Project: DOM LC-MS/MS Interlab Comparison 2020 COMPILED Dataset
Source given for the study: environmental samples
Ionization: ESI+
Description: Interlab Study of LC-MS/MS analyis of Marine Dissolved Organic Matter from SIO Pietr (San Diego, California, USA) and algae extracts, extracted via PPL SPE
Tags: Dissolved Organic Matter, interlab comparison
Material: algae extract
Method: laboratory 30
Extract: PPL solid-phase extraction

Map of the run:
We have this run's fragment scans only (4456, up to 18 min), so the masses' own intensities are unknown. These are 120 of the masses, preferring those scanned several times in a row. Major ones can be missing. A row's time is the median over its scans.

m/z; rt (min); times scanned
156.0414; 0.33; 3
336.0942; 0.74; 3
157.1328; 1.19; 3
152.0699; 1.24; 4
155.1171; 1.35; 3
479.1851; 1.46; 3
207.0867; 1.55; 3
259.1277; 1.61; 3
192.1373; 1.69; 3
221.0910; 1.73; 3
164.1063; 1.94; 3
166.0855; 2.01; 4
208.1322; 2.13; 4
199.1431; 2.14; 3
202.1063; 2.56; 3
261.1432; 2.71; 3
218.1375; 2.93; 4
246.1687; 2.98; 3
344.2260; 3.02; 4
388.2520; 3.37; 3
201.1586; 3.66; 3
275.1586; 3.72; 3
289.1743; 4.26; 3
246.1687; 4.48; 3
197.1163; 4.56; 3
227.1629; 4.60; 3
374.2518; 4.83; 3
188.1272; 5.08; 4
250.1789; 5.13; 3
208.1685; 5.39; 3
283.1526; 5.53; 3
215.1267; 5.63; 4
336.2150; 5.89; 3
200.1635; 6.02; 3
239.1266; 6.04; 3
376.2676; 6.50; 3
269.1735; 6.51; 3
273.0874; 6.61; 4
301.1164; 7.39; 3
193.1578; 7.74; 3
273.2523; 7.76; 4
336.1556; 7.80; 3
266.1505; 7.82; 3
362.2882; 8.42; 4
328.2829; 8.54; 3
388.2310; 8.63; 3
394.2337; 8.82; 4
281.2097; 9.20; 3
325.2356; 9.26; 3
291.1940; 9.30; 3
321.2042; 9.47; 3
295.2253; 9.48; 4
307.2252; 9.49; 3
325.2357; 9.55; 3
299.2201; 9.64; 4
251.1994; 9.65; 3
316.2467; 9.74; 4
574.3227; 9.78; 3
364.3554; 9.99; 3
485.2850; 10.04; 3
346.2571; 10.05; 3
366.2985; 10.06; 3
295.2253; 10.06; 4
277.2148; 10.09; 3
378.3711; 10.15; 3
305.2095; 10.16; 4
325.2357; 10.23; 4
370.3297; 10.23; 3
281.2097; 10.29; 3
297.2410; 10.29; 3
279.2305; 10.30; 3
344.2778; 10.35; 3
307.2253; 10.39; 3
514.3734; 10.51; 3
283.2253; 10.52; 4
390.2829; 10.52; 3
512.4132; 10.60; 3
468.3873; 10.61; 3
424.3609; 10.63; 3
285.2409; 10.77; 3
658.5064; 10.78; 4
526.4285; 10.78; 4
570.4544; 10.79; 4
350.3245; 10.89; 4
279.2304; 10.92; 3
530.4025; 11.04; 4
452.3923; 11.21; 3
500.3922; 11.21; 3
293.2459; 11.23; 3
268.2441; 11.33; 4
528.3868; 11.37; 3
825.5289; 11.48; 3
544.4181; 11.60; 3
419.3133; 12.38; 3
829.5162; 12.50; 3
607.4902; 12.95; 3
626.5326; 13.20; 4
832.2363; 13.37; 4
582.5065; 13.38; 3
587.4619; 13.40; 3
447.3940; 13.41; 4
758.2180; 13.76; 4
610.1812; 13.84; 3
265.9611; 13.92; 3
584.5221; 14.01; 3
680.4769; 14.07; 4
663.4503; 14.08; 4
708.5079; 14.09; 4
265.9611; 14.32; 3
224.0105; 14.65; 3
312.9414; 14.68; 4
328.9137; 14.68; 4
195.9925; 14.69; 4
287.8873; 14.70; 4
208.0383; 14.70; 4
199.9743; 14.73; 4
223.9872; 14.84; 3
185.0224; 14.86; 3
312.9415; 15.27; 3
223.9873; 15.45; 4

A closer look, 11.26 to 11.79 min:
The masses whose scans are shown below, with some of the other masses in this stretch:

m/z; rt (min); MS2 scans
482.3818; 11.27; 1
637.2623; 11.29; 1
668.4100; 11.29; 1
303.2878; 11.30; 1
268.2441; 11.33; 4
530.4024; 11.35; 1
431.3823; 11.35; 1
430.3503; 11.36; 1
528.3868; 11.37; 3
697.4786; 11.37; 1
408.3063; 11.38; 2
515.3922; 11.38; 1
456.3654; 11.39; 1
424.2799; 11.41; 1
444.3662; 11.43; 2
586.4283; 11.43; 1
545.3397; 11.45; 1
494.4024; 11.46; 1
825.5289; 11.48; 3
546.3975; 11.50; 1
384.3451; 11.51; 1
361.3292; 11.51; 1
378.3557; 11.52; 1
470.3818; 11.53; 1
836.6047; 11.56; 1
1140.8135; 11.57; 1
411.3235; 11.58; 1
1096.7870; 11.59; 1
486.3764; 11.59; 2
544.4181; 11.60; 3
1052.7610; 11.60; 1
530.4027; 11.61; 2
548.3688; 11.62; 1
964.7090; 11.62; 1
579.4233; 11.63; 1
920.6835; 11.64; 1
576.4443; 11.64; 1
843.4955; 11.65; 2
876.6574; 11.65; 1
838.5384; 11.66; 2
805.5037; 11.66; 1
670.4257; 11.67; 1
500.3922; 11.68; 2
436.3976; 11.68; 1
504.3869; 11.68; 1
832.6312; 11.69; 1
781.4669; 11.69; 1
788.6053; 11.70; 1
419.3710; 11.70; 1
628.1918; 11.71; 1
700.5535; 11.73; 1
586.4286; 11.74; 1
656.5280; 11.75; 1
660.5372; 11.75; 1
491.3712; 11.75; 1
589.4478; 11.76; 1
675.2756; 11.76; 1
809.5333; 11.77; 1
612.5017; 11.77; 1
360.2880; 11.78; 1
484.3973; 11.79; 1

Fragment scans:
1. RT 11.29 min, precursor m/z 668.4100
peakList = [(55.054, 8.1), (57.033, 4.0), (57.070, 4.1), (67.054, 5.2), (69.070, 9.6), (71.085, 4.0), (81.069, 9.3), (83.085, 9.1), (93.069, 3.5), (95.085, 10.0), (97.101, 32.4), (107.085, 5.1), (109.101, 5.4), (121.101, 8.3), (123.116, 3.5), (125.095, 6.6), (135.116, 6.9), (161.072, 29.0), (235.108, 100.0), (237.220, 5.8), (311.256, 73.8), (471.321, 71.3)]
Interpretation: Tentative formulas, best first: C32H63NO11P+ 0.83; C37H59NNaO8+ 0.09. If C32H63NO11P+: assigned product ions: 471.321 C26H48O5P+, 311.256 C19H35O3+, 237.220 C16H29O+, 235.108 C10H20O4P+, 135.116 C10H15+, 125.095 C8H13O+, 121.101 C9H13+, 109.101 C8H13+, 107.085 C8H11+, 97.101 C7H13+, 95.085 C7H11+, 83.085 C6H11+, 81.069 C6H9+, 69.070 C5H9+, 67.054 C5H7+, 57.070 C4H9+, 55.054 C4H7+.

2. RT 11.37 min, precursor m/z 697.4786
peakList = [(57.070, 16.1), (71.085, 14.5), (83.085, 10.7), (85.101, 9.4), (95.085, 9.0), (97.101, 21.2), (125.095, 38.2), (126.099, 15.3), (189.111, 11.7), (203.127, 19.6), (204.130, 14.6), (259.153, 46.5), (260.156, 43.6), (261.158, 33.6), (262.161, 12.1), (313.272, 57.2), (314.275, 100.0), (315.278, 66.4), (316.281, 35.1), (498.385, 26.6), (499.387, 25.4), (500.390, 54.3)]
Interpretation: Fragments with one fitting formula: 125.095 C8H13O+, 97.101 C7H13+, 95.085 C7H11+, 85.101 C6H13+, 83.085 C6H11+, 71.085 C5H11+, 57.070 C4H9+.

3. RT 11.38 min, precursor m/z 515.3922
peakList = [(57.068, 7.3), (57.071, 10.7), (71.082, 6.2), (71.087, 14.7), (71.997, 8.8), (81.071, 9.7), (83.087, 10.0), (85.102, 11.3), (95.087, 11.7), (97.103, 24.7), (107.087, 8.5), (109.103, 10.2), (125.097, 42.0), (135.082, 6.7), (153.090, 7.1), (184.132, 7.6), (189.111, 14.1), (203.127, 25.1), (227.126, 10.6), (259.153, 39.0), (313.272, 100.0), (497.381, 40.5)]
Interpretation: Best ion formula, uncertain: C29H55O7+. This ion alone may not settle the call.
Peak formulas, by exact mass: 153.090: C9H13O2+; 189.111: C9H17O4+; 203.127: C10H19O4+; 227.126: C12H19O4+; 259.153: C13H23O5+; 313.272: C19H37O3+; 497.381: C29H53O6+ (H2O lost)

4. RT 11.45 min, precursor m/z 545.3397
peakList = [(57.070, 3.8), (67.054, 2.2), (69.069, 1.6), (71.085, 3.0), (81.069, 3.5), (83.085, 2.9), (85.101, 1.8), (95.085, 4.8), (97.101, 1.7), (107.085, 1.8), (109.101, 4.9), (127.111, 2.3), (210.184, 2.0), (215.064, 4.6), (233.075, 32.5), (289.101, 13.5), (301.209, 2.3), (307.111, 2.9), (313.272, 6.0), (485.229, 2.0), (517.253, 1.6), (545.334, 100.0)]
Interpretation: Fragments with one fitting formula: 127.111 C8H15O+, 109.101 C8H13+, 107.085 C8H11+, 97.101 C7H13+, 95.085 C7H11+, 85.101 C6H13+, 83.085 C6H11+, 81.069 C6H9+, 71.085 C5H11+, 67.054 C5H7+, 57.070 C4H9+.

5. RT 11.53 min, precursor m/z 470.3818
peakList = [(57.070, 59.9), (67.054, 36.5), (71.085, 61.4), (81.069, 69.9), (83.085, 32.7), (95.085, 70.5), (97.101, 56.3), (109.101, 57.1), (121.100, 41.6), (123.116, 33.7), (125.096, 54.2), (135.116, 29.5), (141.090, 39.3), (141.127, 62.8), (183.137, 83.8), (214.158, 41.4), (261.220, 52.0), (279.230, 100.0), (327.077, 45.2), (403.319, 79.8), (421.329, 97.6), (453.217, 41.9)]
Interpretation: Best ion formula, uncertain: C27H52NO5+.
Peak formulas, by exact mass: 57.070: C4H9+; 67.054: C5H7+; 71.085: C5H11+; 81.069: C6H9+; 83.085: C6H11+; 95.085: C7H11+; 97.101: C7H13+; 109.101: C8H13+; 121.100: C9H13+; 123.116: C9H15+; 125.096: C8H13O+; 135.116: C10H15+; 141.090: C8H13O2+; 141.127: C9H17O+; 183.137: C11H19O2+; 214.158: C15H20N+; 279.230: C18H31O2+; 403.319: C26H43O3+; 421.329: C26H45O4+

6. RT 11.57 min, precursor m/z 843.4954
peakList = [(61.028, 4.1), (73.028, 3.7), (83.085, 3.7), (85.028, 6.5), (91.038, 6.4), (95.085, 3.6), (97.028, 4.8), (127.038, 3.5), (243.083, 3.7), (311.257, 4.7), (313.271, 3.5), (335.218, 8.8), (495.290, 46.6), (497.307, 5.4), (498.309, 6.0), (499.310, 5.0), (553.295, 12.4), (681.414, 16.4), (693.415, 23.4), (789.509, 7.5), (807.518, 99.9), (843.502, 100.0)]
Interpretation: Precursor loses HCl to 807.518. Fragments with one fitting formula: 91.038 C3H7O3+, 85.028 C4H5O2+.

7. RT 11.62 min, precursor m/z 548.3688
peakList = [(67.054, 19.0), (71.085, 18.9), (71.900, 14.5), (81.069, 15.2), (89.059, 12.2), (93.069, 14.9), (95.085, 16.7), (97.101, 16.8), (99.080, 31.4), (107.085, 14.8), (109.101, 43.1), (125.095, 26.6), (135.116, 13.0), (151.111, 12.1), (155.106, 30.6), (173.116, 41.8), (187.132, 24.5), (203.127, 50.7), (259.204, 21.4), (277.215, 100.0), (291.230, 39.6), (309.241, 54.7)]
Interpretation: Tentative formulas, best first: C28H55NO7P+ 0.69. The first would be C28H54NO7P as [M+H]+. If C28H55NO7P+: assigned product ions: 309.241 C19H33O3+, 291.230 C19H31O2+, 277.215 C18H29O2+, 259.204 C18H27O+, 203.127 C10H19O4+, 187.132 C10H19O3+, 173.116 C9H17O3+, 155.106 C9H15O2+, 151.111 C10H15O+, 135.116 C10H15+, 125.095 C8H13O+, 109.101 C8H13+, 107.085 C8H11+, 99.080 C6H11O+, 97.101 C7H13+, 95.085 C7H11+, 93.069 C7H9+, 81.069 C6H9+, 71.085 C5H11+, 67.054 C5H7+.

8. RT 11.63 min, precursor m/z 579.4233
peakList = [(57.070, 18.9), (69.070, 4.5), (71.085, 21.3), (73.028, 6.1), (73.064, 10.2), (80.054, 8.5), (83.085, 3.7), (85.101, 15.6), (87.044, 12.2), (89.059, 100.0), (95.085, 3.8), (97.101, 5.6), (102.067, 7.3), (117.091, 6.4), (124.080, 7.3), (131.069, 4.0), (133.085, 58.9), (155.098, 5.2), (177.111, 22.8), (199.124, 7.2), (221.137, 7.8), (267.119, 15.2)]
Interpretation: Tentative formulas, best first: C34H59O7+ 0.58. The first would be C34H58O7 as [M+H]+. If C34H59O7+: assigned ions: 131.069 C6H11O3+, 117.091 C6H13O2+, 97.101 C7H13+, 87.044 C4H7O2+, 85.101 C6H13+, 73.064 C4H9O+, 73.028 C3H5O2+, 71.085 C5H11+, 69.070 C5H9+, 57.070 C4H9+.

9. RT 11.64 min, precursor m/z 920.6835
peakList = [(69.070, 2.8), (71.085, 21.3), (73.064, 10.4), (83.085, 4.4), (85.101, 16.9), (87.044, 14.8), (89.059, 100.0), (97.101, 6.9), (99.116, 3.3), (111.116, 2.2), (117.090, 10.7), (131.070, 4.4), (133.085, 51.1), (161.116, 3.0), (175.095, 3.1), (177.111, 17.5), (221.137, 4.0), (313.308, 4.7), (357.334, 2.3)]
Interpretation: Tentatively CCCCCCCCCCCCCCCCOCCOCCOCCOCCOCCOCCOCCOCCOCCOCCOCCOCCOCCOCCOCCO or a related isomer (C46H94O16, [M+NH4]+).
Peak formulas, by exact mass: 71.085: C5H11+; 73.064: C4H9O+; 83.085: C6H11+; 85.101: C6H13+; 87.044: C4H7O2+; 89.059: C4H9O2+; 97.101: C7H13+; 117.090: C6H13O2+; 131.070: C6H11O3+; 133.085: C6H13O3+; 177.111: C8H17O4+; 313.308: C20H41O2+
Chance of each structure for C46H94O16 [M+NH4]+: CCCCCCCCCCCCCCCCOCCOCCOCCOCCOCCOCCOCCOCCOCCOCCOCCOCCOCCOCCOCCO 37%; not listed 63%

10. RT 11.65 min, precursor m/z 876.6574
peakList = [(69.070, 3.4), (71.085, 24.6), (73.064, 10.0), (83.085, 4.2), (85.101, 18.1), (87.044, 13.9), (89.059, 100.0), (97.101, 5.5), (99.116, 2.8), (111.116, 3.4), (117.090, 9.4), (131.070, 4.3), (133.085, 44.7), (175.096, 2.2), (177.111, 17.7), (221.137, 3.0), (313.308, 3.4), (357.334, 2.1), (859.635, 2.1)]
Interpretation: Tentatively CCCCCCCCCCCCCCCCOCCOCCOCCOCCOCCOCCOCCOCCOCCOCCOCCOCCOCCOCCO or a related isomer (C44H90O15, [M+NH4]+).
Peak formulas, by exact mass: 71.085: C5H11+; 73.064: C4H9O+; 83.085: C6H11+; 85.101: C6H13+; 87.044: C4H7O2+; 89.059: C4H9O2+; 97.101: C7H13+; 117.090: C6H13O2+; 131.070: C6H11O3+; 133.085: C6H13O3+; 177.111: C8H17O4+
Chance of each structure for C44H90O15 [M+NH4]+: CCCCCCCCCCCCCCCCOCCOCCOCCOCCOCCOCCOCCOCCOCCOCCOCCOCCOCCOCCO 43%; not listed 57%

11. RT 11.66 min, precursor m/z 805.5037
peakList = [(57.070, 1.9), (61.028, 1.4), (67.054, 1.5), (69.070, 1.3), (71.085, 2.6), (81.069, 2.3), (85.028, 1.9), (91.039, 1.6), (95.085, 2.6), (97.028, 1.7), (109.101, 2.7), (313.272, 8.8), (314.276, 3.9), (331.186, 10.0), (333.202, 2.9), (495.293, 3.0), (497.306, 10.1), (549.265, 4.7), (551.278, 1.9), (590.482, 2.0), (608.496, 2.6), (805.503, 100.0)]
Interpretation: Ion C43H74NaO12+, likely [M+Na]+ of C43H74O12; structure open.
Peak formulas, by exact mass: 57.070: C4H9+; 61.028: C2H5O2+; 67.054: C5H7+; 69.070: C5H9+; 71.085: C5H11+; 81.069: C6H9+; 85.028: C4H5O2+; 91.039: C3H7O3+; 95.085: C7H11+; 97.028: C5H5O2+; 109.101: C8H13+; 313.272: C19H37O3+; 331.186: C18H28NaO4+; 333.202: C18H30NaO4+; 495.293: C27H43O8+; 497.306: C25H46NaO8+; 549.265: C27H42NaO10+; 805.503: C43H74NaO12+ (precursor)

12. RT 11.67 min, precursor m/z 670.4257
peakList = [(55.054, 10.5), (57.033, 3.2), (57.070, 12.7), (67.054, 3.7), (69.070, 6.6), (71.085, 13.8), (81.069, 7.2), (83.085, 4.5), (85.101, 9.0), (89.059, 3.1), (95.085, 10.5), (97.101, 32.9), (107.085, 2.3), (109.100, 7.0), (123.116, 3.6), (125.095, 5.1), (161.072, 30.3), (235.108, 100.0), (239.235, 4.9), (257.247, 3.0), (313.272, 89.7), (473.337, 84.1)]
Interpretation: Tentative formulas, best first: C32H65NO11P+ 0.83. If C32H65NO11P+: assigned product ions: 473.337 C26H50O5P+, 313.272 C19H37O3+, 239.235 C16H31O+, 235.108 C10H20O4P+, 125.095 C8H13O+, 109.100 C8H13+, 97.101 C7H13+, 95.085 C7H11+, 85.101 C6H13+, 83.085 C6H11+, 81.069 C6H9+, 71.085 C5H11+, 69.070 C5H9+, 57.070 C4H9+, 55.054 C4H7+.

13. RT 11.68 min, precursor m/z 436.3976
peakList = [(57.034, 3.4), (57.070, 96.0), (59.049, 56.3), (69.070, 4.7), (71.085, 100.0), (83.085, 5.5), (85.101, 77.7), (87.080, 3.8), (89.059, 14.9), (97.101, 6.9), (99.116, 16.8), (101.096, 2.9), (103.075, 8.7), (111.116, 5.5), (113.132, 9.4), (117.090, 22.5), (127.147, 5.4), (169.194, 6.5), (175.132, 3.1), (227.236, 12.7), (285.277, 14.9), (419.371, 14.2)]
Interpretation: Tentatively CCCCCCCCCCCCOCC(C)OCC(C)OCC(C)OCC(C)O or a related isomer (C24H50O5, [M+NH4]+).
Peak formulas, by exact mass: 57.070: C4H9+; 59.049: C3H7O+; 69.070: C5H9+; 71.085: C5H11+; 83.085: C6H11+; 85.101: C6H13+; 97.101: C7H13+; 99.116: C7H15+; 103.075: C5H11O2+; 111.116: C8H15+; 113.132: C8H17+; 117.090: C6H13O2+; 127.147: C9H19+; 169.194: C12H25+; 227.236: C15H31O+; 419.371: C24H51O5+ (NH3 lost)
Chance of each structure for C24H50O5 [M+NH4]+: CCCCCCCCCCCCOCC(C)OCC(C)OCC(C)OCC(C)O 44%; 2-[2-[2-(2-dodecoxypropoxy)propoxy]propoxy]propan-1-ol, CCCCCCCCCCCCOC(C)COC(C)COC(C)COC(C)CO 21%; not listed 35%

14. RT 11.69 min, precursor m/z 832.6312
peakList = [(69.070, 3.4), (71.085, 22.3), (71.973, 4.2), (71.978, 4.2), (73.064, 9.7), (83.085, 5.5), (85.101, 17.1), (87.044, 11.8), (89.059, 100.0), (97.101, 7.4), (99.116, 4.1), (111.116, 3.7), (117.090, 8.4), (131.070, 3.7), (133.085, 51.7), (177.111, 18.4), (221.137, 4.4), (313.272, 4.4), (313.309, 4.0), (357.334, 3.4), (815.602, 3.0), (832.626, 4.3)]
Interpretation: Tentatively CCCCCCCCCCCCCCCCOCCOCCOCCOCCOCCOCCOCCOCCOCCOCCOCCOCCOCCO or a related isomer (C42H86O14, [M+NH4]+).
Peak formulas, by exact mass: 71.085: C5H11+; 73.064: C4H9O+; 83.085: C6H11+; 85.101: C6H13+; 87.044: C4H7O2+; 89.059: C4H9O2+; 97.101: C7H13+; 99.116: C7H15+; 117.090: C6H13O2+; 133.085: C6H13O3+; 177.111: C8H17O4+; 221.137: C10H21O5+; 313.272: C19H37O3+; 313.309: C20H41O2+; 832.626: C42H90NO14+ (precursor)

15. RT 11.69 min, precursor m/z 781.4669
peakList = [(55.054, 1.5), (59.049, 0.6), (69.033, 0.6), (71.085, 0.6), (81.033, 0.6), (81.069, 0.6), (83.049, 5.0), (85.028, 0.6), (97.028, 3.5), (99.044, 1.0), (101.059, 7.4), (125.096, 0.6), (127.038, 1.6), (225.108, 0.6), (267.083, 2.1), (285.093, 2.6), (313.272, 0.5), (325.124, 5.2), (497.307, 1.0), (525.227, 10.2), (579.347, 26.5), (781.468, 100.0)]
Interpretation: Fragments with one fitting formula: 127.038 C6H7O3+, 101.059 C5H9O2+, 97.028 C5H5O2+, 83.049 C5H7O+, 55.054 C4H7+.

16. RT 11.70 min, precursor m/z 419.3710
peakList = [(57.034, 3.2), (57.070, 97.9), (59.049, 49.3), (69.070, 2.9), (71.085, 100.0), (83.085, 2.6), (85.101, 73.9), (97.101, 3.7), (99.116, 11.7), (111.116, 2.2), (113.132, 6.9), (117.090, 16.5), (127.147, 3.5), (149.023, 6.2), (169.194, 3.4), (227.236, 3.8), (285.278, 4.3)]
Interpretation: Elutes with scan 13, and the two masses fit one molecule, C24H50O5, as [M+NH4]+ there and [M+H]+ here. Tentatively CCCCCCCCCCCCOCC(C)OCC(C)OCC(C)OCC(C)O or a related isomer (C24H50O5, [M+H]+).
Peak formulas, by exact mass: 57.070: C4H9+; 59.049: C3H7O+; 71.085: C5H11+; 85.101: C6H13+; 99.116: C7H15+; 113.132: C8H17+; 117.090: C6H13O2+; 285.278: C18H37O2+
Chance of each structure for C24H50O5 [M+H]+: CCCCCCCCCCCCOCC(C)OCC(C)OCC(C)OCC(C)O 37%; 2-[2-[2-(2-dodecoxypropoxy)propoxy]propoxy]propan-1-ol, CCCCCCCCCCCCOC(C)COC(C)COC(C)COC(C)CO 20%; not listed 43%

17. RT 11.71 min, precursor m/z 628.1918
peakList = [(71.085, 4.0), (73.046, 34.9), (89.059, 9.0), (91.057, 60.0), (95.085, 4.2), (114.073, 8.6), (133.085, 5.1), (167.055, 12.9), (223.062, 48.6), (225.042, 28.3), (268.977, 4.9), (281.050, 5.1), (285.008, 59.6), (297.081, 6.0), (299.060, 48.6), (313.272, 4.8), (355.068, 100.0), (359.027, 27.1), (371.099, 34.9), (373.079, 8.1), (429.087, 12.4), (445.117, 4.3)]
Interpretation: Likely siloxane background ion.

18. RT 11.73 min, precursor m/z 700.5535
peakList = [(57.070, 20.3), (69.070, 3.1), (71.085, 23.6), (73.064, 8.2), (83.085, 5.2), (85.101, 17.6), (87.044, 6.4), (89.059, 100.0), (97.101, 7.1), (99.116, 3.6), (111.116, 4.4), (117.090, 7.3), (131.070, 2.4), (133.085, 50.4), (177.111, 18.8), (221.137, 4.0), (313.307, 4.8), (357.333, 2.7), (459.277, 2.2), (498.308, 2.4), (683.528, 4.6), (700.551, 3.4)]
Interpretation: Tentatively CCCCCCCCCCCCCCCCOCCOCCOCCOCCOCCOCCOCCOCCOCCOCCO or a related isomer (C36H74O11, [M+NH4]+).
Peak formulas, by exact mass: 57.070: C4H9+; 71.085: C5H11+; 73.064: C4H9O+; 83.085: C6H11+; 85.101: C6H13+; 87.044: C4H7O2+; 89.059: C4H9O2+; 97.101: C7H13+; 111.116: C8H15+; 117.090: C6H13O2+; 133.085: C6H13O3+; 177.111: C8H17O4+; 683.528: C36H75O11+ (NH3 lost); 700.551: C36H78NO11+ (precursor)
Chance of each structure for C36H74O11 [M+NH4]+: CCCCCCCCCCCCCCCCOCCOCCOCCOCCOCCOCCOCCOCCOCCOCCO 40%; not listed 60%

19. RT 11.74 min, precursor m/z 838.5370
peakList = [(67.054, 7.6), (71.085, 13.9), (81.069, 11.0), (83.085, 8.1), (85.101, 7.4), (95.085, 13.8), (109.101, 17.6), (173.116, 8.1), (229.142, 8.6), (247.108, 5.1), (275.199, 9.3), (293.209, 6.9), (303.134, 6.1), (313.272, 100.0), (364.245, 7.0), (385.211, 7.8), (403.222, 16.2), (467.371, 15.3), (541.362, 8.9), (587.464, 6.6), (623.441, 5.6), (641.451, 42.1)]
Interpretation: Fragments with one fitting formula: 173.116 C9H17O3+, 109.101 C8H13+, 95.085 C7H11+, 85.101 C6H13+, 83.085 C6H11+, 81.069 C6H9+, 71.085 C5H11+, 67.054 C5H7+.

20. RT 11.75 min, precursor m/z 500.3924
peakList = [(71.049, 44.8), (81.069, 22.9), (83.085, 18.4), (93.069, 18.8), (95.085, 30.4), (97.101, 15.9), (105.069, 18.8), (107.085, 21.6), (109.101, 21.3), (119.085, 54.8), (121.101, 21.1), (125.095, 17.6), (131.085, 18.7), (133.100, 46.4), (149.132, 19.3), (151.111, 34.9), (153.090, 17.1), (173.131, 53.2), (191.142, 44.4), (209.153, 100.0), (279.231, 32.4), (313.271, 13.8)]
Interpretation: Ion C28H54NO6+, likely [M+H]+ of C28H53NO6; structure open. Class: Glycerolipids. This scan alone may not settle the call.
Peak formulas, by exact mass: 71.049: C4H7O+; 81.069: C6H9+; 83.085: C6H11+; 93.069: C7H9+; 95.085: C7H11+; 97.101: C7H13+; 105.069: C8H9+; 107.085: C8H11+; 109.101: C8H13+; 119.085: C9H11+; 121.101: C9H13+; 125.095: C8H13O+; 131.085: C10H11+; 133.100: C10H13+; 149.132: C11H17+; 151.111: C10H15O+; 153.090: C9H13O2+; 173.131: C13H17+; 191.142: C13H19O+; 209.153: C13H21O2+; 279.231: C18H31O2+; 313.271: C19H37O3+

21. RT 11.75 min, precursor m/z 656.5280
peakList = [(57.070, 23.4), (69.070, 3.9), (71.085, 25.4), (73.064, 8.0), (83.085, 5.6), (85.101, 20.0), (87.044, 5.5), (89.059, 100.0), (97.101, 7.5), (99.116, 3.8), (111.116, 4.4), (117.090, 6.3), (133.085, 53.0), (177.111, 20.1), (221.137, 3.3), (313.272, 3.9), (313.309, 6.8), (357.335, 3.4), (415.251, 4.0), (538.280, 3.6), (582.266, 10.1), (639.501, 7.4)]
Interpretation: Tentatively CCCCCCCCCCCCCCCCOCCOCCOCCOCCOCCOCCOCCOCCOCCO or a related isomer (C34H70O10, [M+NH4]+).
Peak formulas, by exact mass: 57.070: C4H9+; 71.085: C5H11+; 73.064: C4H9O+; 83.085: C6H11+; 85.101: C6H13+; 87.044: C4H7O2+; 97.101: C7H13+; 111.116: C8H15+; 117.090: C6H13O2+; 313.309: C20H41O2+; 415.251: C18H39O10+; 639.501: C34H71O10+ (NH3 lost)

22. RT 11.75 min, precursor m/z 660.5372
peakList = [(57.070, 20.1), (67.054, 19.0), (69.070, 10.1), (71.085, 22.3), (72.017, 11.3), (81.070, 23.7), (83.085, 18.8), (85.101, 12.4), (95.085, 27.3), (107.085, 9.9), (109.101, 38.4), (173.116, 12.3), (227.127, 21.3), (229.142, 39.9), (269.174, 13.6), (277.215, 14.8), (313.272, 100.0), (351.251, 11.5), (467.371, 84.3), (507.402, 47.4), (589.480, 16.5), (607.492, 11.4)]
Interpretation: Best ion formula, uncertain: C37H74NO8+.
Peak formulas, by exact mass: 57.070: C4H9+; 67.054: C5H7+; 69.070: C5H9+; 71.085: C5H11+; 81.070: C6H9+; 83.085: C6H11+; 85.101: C6H13+; 95.085: C7H11+; 107.085: C8H11+; 109.101: C8H13+; 173.116: C9H17O3+; 227.127: C12H19O4+; 229.142: C12H21O4+; 269.174: C15H25O4+; 277.215: C18H29O2+; 313.272: C19H37O3+; 351.251: C21H35O4+; 589.480: C37H65O5+

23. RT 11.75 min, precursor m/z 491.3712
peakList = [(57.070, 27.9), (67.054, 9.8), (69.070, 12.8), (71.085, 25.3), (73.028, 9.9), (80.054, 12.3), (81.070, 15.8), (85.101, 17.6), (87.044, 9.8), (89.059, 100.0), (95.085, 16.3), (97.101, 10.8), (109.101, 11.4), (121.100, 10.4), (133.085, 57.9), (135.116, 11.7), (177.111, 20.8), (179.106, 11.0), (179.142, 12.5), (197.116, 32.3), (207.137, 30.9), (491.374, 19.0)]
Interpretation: Fragments with one fitting formula: 135.116 C10H15+, 133.085 C6H13O3+, 121.100 C9H13+, 109.101 C8H13+, 97.101 C7H13+, 95.085 C7H11+, 89.059 C4H9O2+, 87.044 C4H7O2+, 85.101 C6H13+, 81.070 C6H9+, 73.028 C3H5O2+, 71.085 C5H11+, 69.070 C5H9+, 67.054 C5H7+, 57.070 C4H9+.

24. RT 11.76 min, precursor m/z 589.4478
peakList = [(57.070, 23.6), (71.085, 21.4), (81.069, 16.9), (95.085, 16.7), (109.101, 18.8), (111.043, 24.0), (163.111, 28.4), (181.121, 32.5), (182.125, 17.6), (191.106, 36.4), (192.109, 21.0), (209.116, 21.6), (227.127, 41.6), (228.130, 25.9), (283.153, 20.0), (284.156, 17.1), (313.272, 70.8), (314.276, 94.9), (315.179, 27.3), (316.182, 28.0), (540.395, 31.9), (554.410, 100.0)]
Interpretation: Precursor loses H2O + NH3 to 554.410. Fragments with one fitting formula: 163.111 C11H15O+, 111.043 C6H7O2+, 109.101 C8H13+, 95.085 C7H11+, 81.069 C6H9+, 71.085 C5H11+, 57.070 C4H9+.

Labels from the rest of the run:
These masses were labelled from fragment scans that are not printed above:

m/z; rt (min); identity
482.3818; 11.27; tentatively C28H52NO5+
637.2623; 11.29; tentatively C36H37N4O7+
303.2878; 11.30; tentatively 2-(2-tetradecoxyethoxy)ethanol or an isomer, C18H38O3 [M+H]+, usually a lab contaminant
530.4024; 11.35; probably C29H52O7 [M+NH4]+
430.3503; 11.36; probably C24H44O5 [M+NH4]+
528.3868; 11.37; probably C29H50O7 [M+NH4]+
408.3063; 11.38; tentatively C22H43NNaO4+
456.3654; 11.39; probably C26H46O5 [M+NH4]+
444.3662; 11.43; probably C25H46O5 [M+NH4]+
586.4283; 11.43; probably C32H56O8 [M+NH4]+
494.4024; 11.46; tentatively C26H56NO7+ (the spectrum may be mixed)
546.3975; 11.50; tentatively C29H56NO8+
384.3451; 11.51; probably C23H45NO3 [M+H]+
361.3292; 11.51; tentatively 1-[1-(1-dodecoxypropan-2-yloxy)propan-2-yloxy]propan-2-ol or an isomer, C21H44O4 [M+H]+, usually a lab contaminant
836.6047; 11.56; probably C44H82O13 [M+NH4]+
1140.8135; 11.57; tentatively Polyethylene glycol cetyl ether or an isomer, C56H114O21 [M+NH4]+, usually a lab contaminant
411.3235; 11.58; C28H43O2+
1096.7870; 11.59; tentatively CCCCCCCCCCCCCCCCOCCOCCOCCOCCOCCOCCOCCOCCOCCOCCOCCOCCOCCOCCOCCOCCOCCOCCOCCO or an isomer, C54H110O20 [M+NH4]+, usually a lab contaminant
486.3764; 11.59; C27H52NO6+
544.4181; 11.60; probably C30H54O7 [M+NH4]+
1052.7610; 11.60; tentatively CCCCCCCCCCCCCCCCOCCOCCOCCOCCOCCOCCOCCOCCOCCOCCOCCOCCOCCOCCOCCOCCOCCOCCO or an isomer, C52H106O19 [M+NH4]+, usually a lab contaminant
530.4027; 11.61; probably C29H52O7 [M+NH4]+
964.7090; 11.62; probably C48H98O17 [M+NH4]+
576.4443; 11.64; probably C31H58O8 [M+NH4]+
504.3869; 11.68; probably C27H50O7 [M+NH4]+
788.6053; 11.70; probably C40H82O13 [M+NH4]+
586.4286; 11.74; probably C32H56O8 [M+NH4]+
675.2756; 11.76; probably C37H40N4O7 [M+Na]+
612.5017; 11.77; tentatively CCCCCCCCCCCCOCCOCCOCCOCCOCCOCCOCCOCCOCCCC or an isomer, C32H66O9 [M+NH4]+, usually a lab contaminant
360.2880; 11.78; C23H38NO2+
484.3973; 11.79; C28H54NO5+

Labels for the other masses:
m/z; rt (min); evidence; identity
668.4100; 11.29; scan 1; unlabelled
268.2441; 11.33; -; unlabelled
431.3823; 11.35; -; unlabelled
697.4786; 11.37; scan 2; unlabelled
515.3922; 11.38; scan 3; tentatively C29H55O7+
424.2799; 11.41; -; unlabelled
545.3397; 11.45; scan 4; unlabelled
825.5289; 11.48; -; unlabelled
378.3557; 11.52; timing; probably [M+NH4]+ of the molecule that gives 361.3292 (C21H44O4), usually a lab contaminant
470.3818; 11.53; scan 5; tentatively C27H52NO5+
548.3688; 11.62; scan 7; unlabelled
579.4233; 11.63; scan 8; unlabelled
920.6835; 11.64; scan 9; tentatively CCCCCCCCCCCCCCCCOCCOCCOCCOCCOCCOCCOCCOCCOCCOCCOCCOCCOCCOCCOCCO or an isomer, C46H94O16 [M+NH4]+, usually a lab contaminant
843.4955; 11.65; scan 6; unlabelled
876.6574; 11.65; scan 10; tentatively CCCCCCCCCCCCCCCCOCCOCCOCCOCCOCCOCCOCCOCCOCCOCCOCCOCCOCCOCCO or an isomer, C44H90O15 [M+NH4]+, usually a lab contaminant
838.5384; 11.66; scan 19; unlabelled
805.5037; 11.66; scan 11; probably C43H74O12 [M+Na]+
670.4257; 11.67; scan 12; unlabelled
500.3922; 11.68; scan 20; probably C28H53NO6 [M+H]+
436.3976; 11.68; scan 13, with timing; probably [M+NH4]+ of the molecule that gives 419.3710 (tentatively CCCCCCCCCCCCOCC(C)OCC(C)OCC(C)OCC(C)O or an isomer), usually a lab contaminant
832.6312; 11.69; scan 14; tentatively CCCCCCCCCCCCCCCCOCCOCCOCCOCCOCCOCCOCCOCCOCCOCCOCCOCCOCCO or an isomer, C42H86O14 [M+NH4]+, usually a lab contaminant
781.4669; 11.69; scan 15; unlabelled
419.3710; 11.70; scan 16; tentatively CCCCCCCCCCCCOCC(C)OCC(C)OCC(C)OCC(C)O or an isomer, C24H50O5 [M+H]+, usually a lab contaminant
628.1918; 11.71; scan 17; probably a siloxane background ion
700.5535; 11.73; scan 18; tentatively CCCCCCCCCCCCCCCCOCCOCCOCCOCCOCCOCCOCCOCCOCCOCCO or an isomer, C36H74O11 [M+NH4]+, usually a lab contaminant
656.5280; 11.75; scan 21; tentatively CCCCCCCCCCCCCCCCOCCOCCOCCOCCOCCOCCOCCOCCOCCO or an isomer, C34H70O10 [M+NH4]+, usually a lab contaminant
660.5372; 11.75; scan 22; tentatively C37H74NO8+
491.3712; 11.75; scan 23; unlabelled
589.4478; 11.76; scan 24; unlabelled
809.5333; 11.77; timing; probably [M+K]+ of the molecule that gives 788.6053 (C40H82O13)

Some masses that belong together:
- At 11.51 min, 2 masses probably come from one molecule, tentatively 1-[1-(1-dodecoxypropan-2-yloxy)propan-2-yloxy]propan-2-ol or an isomer (C21H44O4), usually a lab contaminant: 361.3292 [M+H]+ and 378.3557 [M+NH4]+.
- At 11.70 min, 2 masses probably come from one molecule, C40H82O13: 788.6053 [M+NH4]+ and 809.5333 [M+K]+.
- At 11.70 min, 2 masses probably come from one molecule, tentatively CCCCCCCCCCCCOCC(C)OCC(C)OCC(C)OCC(C)O or an isomer (C24H50O5), usually a lab contaminant: 419.3710 [M+H]+ and 436.3976 [M+NH4]+.